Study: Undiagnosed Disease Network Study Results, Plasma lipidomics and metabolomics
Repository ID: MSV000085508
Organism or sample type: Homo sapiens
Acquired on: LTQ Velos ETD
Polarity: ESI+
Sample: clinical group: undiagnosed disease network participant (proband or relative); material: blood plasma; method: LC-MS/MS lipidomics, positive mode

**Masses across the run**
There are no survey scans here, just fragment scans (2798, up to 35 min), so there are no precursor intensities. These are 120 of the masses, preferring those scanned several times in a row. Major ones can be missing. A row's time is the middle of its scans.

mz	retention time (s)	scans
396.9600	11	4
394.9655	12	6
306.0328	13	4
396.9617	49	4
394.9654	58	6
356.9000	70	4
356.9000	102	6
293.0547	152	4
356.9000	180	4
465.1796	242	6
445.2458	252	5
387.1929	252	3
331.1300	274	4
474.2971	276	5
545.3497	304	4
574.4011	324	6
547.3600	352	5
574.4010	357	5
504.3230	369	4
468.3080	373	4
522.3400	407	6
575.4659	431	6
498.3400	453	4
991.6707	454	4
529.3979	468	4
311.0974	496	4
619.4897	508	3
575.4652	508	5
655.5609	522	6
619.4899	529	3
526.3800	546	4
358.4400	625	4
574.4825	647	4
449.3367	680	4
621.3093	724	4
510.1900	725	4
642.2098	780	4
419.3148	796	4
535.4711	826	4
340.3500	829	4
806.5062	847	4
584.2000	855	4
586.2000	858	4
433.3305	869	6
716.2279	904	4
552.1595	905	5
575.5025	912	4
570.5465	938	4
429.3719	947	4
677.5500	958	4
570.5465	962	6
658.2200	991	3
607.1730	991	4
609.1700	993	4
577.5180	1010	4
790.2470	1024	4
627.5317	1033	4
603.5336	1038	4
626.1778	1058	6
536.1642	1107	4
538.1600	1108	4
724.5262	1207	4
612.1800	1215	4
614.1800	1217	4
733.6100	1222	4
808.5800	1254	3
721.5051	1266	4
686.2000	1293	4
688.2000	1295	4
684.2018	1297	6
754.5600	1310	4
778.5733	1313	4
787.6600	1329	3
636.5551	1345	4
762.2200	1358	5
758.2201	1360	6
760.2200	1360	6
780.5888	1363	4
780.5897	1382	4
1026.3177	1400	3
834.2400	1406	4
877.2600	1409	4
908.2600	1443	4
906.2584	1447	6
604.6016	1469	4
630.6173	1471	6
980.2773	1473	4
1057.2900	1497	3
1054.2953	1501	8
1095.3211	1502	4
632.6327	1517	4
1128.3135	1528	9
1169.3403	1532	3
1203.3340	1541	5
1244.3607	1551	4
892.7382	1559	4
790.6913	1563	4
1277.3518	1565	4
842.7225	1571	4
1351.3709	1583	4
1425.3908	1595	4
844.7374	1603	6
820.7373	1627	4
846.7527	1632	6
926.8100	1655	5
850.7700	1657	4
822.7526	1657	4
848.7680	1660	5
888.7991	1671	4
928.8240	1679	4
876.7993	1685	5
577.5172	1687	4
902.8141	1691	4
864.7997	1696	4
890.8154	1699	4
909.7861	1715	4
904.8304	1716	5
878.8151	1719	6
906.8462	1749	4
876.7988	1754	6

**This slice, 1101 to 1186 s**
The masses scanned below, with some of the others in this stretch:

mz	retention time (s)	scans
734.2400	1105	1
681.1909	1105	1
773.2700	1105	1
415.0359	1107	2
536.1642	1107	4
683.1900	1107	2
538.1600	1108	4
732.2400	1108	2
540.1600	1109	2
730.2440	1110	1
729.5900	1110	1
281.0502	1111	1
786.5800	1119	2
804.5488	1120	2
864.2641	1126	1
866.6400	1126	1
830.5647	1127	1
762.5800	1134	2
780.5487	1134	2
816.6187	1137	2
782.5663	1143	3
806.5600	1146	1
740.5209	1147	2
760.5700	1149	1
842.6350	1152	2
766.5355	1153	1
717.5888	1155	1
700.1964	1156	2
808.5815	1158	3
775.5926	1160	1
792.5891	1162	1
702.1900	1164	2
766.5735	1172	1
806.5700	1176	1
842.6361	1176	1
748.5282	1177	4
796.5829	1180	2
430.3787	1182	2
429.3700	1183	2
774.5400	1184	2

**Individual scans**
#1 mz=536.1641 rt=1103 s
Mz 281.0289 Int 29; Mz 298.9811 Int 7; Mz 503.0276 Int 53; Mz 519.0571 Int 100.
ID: Reads as siloxane background ion. This scan alone may not settle the call. Estimated probability 0.93.

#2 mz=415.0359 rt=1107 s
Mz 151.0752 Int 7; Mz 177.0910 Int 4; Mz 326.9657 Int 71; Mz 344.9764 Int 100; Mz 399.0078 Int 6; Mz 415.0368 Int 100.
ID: Reads as inorganic or metal-containing ion. Estimated probability 0.80.

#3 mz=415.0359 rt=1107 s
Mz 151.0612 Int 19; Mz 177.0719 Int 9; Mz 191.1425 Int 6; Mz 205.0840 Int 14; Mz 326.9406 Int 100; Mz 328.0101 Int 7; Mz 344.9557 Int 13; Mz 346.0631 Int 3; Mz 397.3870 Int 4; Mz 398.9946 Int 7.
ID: Reads as inorganic or metal-containing ion. This scan alone may not settle the call. Estimated probability 0.78.

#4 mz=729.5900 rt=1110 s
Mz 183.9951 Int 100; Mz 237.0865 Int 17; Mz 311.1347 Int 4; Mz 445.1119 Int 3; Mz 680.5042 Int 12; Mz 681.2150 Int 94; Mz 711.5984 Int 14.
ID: Best ion formula, uncertain: C41H82N2O6P+. This scan alone may not settle the call. Much of the strong signal is not assigned to this ion.

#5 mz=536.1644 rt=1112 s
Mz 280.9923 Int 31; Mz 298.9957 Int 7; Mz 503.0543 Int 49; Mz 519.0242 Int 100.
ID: Reads as siloxane background ion. This scan alone may not settle the call. Estimated probability 0.93.

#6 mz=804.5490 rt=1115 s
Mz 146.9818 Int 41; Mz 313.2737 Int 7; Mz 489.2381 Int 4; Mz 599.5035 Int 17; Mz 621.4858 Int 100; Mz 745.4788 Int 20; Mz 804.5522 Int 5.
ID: Likely formula C44H80NO8P ([M+Na]+, ion C44H80NNaO8P+). Estimated probability 0.95. Class: Glycerophospholipids.
Annotated peaks:
- 146.9818: C2H5NaO4P+
- 313.2737: C19H37O3+
- 489.2381: C25H39NaO6P+
- 599.5035: C39H67O4+
- 745.4788: C41H71NaO8P+ (loss of C3H9N)
- 804.5522: C44H80NNaO8P+ (precursor)

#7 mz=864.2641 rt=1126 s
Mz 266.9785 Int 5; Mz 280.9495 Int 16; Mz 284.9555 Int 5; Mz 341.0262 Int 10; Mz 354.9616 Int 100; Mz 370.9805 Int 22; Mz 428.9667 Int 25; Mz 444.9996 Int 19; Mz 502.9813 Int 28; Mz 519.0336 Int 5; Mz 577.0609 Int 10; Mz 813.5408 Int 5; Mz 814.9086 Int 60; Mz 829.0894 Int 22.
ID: Reads as siloxane background ion. This scan alone may not settle the call. Estimated probability 0.93.

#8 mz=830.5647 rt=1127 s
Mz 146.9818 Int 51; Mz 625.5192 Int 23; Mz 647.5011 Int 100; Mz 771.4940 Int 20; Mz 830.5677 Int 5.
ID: Likely formula C46H82NO8P ([M+Na]+, ion C46H82NNaO8P+). Estimated probability 0.78. Class: Glycerophospholipids.
Annotated peaks:
- 146.9818: C2H5NaO4P+
- 625.5192: C41H69O4+
- 771.4940: C43H73NaO8P+ (loss of C3H9N)
- 830.5677: C46H82NNaO8P+ (precursor)

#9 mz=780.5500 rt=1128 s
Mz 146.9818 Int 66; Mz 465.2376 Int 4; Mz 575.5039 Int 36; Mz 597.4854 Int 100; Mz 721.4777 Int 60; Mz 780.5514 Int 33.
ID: Likely formula C42H80NO8P ([M+Na]+, ion C42H80NNaO8P+). Estimated probability 0.83. Class: Glycerophospholipids.
Annotated peaks:
- 146.9818: C2H5NaO4P+
- 575.5039: C37H67O4+
- 721.4777: C39H71NaO8P+ (loss of C3H9N)
- 780.5514: C42H80NNaO8P+ (precursor)

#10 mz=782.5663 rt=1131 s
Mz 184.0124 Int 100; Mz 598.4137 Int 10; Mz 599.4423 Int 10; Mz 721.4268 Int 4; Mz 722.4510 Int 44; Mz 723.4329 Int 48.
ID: Best ion formula, uncertain: C44H81NO8P+. Estimated probability 0.66.
Annotated peaks:
- 599.4423: C34H64O6P+

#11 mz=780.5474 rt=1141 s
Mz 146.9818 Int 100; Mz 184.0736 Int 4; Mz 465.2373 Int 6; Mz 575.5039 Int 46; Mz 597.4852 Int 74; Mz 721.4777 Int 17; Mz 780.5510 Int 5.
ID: Likely formula C42H80NO8P ([M+Na]+, ion C42H80NNaO8P+). Estimated probability 0.83. Class: Glycerophospholipids.
Annotated peaks:
- 146.9818: C2H5NaO4P+
- 465.2373: C23H39NaO6P+
- 575.5039: C37H67O4+
- 721.4777: C39H71NaO8P+ (loss of C3H9N)
- 780.5510: C42H80NNaO8P+ (precursor)

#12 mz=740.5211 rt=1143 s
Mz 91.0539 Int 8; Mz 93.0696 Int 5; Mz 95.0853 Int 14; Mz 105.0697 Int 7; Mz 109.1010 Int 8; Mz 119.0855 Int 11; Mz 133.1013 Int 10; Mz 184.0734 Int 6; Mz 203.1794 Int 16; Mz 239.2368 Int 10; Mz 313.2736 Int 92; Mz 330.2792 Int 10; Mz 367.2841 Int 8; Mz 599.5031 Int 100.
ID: Composition C41H75NO8P+; not identified further. Estimated probability 1.00. Class: Glycerophospholipids.
Annotated peaks:
- 91.0539: C7H7+
- 93.0696: C7H9+
- 95.0853: C7H11+
- 105.0697: C8H9+
- 109.1010: C8H13+
- 119.0855: C9H11+
- 133.1013: C10H13+
- 184.0734: C5H15NO4P+
- 203.1794: C15H23+
- 239.2368: C16H31O+
- 313.2736: C19H37O3+
- 330.2792: C22H36NO+
- 367.2841: C22H39O4+
- 599.5031: C39H67O4+

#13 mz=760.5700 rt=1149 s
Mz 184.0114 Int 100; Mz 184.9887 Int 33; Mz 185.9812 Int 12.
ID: Best ion formula, uncertain: C45H78NO8+. This scan alone may not settle the call. Much of the strong signal is not assigned to this ion.

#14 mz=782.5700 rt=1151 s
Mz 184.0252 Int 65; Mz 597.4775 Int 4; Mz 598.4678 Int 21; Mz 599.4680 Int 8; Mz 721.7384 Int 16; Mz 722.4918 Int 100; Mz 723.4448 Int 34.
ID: Best ion formula, uncertain: C44H81NO8P+. This scan alone may not settle the call.

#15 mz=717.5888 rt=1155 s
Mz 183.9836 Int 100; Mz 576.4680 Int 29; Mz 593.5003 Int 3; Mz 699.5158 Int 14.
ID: Best ion formula, uncertain: C40H82N2O6P+. This scan alone may not settle the call. Much of the strong signal is not assigned to this ion.

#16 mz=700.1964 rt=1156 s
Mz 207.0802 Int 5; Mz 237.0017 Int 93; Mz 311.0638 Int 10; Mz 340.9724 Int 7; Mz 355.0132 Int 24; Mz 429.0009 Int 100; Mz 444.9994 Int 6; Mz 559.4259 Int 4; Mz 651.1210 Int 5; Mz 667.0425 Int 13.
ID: Reads as siloxane background ion. This scan alone may not settle the call. Estimated probability 0.93.

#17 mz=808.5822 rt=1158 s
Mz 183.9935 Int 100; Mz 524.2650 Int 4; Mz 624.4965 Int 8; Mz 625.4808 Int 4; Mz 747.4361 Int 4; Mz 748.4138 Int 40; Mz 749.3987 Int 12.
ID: Best ion formula, uncertain: C46H83NO8P+. This scan alone may not settle the call.

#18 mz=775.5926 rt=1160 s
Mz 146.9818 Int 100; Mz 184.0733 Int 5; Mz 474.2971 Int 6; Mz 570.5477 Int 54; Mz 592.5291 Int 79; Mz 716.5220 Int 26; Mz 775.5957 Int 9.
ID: Best ion formula, uncertain: C42H84N2O8P+. This scan alone may not settle the call. Estimated probability 0.79.
Annotated peaks:
- 184.0733: C5H15NO4P+
- 474.2971: C24H45NO6P+
- 592.5291: C37H70NO4+
- 716.5220: C39H75NO8P+ (loss of C3H9N)
- 775.5957: C42H84N2O8P+ (precursor)

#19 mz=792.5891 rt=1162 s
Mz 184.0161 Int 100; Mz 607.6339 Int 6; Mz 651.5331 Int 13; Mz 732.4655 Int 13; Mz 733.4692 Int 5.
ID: Likely formula C46H82NO7P ([M+H]+, ion C46H83NO7P+). This scan alone may not settle the call. Estimated probability 0.73.
Annotated peaks:
- 184.0161: C7H7NO3P+

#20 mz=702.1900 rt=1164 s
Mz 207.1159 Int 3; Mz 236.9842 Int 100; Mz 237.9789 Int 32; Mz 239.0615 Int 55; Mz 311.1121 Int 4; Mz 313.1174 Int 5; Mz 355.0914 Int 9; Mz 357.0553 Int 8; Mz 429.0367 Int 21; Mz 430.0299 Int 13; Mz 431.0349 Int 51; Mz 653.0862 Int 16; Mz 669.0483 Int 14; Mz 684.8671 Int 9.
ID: Formula only (level 4): C31H35F3NO12P, [M+H]+.
Annotated peaks:
- 311.1121: C15H19O7+
- 430.0299: C17H12F3NO7P+

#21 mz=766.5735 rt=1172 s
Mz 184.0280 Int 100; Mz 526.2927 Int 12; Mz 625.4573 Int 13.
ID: Best ion formula, uncertain: C44H81NO7P+. Estimated probability 0.79. Class: Glycerophospholipids. This scan alone may not settle the call.
Annotated peaks:
- 184.0280: C8H9O3P+•
- 526.2927: C27H45NO7P+
- 625.4573: C36H66O6P+

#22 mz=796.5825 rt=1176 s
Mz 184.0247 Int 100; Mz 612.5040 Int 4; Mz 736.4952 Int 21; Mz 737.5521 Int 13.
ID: Best ion formula, uncertain: C45H83NO8P+.
Annotated peaks:
- 184.0247: C7H6NO5+

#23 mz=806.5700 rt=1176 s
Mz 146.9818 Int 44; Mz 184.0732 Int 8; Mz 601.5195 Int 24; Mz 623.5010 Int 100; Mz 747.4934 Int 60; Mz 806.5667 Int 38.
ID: Probably PC 36:3, C44H82NO8P, as [M+Na]+. Estimated probability 0.84.
Annotated peaks:
- 146.9818: C2H5NaO4P+
- 601.5195: C39H69O4+
- 747.4934: C41H73NaO8P+ (loss of C3H9N)
- 806.5667: C44H82NNaO8P+ (precursor)

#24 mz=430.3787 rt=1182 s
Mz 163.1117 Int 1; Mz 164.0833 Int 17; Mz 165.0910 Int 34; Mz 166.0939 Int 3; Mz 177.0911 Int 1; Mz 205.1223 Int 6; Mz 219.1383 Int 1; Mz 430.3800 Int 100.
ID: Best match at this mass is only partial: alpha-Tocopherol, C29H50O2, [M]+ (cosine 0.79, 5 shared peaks).

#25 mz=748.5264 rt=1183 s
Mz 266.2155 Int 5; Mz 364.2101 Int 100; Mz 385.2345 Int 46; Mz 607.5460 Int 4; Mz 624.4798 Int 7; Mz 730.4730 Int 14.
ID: Best ion formula, uncertain: C43H75NO7P+.

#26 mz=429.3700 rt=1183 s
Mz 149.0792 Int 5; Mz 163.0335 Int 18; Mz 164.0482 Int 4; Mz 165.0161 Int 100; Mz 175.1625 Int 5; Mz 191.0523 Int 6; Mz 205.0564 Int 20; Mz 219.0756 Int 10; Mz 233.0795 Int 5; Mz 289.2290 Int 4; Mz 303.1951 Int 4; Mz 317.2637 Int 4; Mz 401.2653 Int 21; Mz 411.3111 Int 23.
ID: Composition C29H49O2+; not identified further. This scan alone may not settle the call. Much of the strong signal is not assigned to this ion.

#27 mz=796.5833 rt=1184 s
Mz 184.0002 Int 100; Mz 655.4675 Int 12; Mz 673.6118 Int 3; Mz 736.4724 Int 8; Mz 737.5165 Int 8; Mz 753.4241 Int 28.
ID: Best ion formula, uncertain: C45H83NO8P+.
Annotated peaks:
- 184.0002: C3H7NO6P+
- 655.4675: C37H68O7P+

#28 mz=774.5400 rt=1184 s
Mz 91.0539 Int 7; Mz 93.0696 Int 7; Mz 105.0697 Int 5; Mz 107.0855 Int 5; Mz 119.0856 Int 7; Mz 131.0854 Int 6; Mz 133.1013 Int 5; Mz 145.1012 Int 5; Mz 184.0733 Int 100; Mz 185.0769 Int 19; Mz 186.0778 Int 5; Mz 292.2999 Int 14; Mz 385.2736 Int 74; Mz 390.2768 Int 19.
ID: Composition C45H77NO7P+; not identified further. Estimated probability 0.99. Class: Glycerophospholipids.
Annotated peaks:
- 91.0539: C7H7+
- 93.0696: C7H9+
- 105.0697: C8H9+
- 107.0855: C8H11+
- 119.0856: C9H11+
- 131.0854: C10H11+
- 133.1013: C10H13+
- 145.1012: C11H13+
- 184.0733: C5H15NO4P+
- 292.2999: C20H38N+
- 385.2736: C25H37O3+
- 390.2768: C20H41NO4P+

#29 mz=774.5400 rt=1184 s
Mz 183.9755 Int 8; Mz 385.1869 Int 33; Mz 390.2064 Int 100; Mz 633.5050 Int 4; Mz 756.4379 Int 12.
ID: Composition C45H77NO7P+; not identified further. Estimated probability 0.97. Class: Glycerophospholipids. This scan alone may not settle the call.
Annotated peaks:
- 390.2064: C25H28NO3+

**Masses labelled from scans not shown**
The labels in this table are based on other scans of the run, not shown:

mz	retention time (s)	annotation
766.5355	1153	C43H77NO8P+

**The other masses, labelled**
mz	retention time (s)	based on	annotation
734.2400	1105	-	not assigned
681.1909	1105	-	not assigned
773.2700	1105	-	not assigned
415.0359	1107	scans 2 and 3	probably an inorganic or metal-containing ion
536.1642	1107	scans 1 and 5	probably a siloxane background ion
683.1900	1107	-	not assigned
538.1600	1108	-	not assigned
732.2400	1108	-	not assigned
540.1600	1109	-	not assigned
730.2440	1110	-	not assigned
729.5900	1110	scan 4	tentatively C41H82N2O6P+ (the spectrum may be mixed)
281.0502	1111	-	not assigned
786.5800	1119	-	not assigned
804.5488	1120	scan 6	probably C44H80NO8P [M+Na]+
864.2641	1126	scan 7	probably a siloxane background ion
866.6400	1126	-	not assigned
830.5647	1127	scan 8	probably C46H82NO8P [M+Na]+
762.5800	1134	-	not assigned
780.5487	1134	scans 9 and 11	probably C42H80NO8P [M+Na]+
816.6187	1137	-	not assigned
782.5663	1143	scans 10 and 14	tentatively C44H81NO8P+
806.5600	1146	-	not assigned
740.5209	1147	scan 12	C41H75NO8P+
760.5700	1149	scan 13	tentatively C45H78NO8+ (the spectrum may be mixed)
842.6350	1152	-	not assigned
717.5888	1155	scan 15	tentatively C40H82N2O6P+ (the spectrum may be mixed)
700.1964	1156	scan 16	probably a siloxane background ion
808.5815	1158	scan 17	tentatively C46H83NO8P+
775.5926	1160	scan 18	tentatively C42H84N2O8P+
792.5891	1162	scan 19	probably C46H82NO7P [M+H]+
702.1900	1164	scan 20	probably C31H35F3NO12P [M+H]+
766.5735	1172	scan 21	tentatively C44H81NO7P+
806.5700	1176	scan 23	likely PC 36:3, C44H82NO8P [M+Na]+
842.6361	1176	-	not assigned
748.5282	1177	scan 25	tentatively C43H75NO7P+
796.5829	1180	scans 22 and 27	tentatively C45H83NO8P+
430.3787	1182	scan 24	not assigned
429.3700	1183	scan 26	probably C29H49O2+ (the spectrum may be mixed)
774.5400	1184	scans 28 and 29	C45H77NO7P+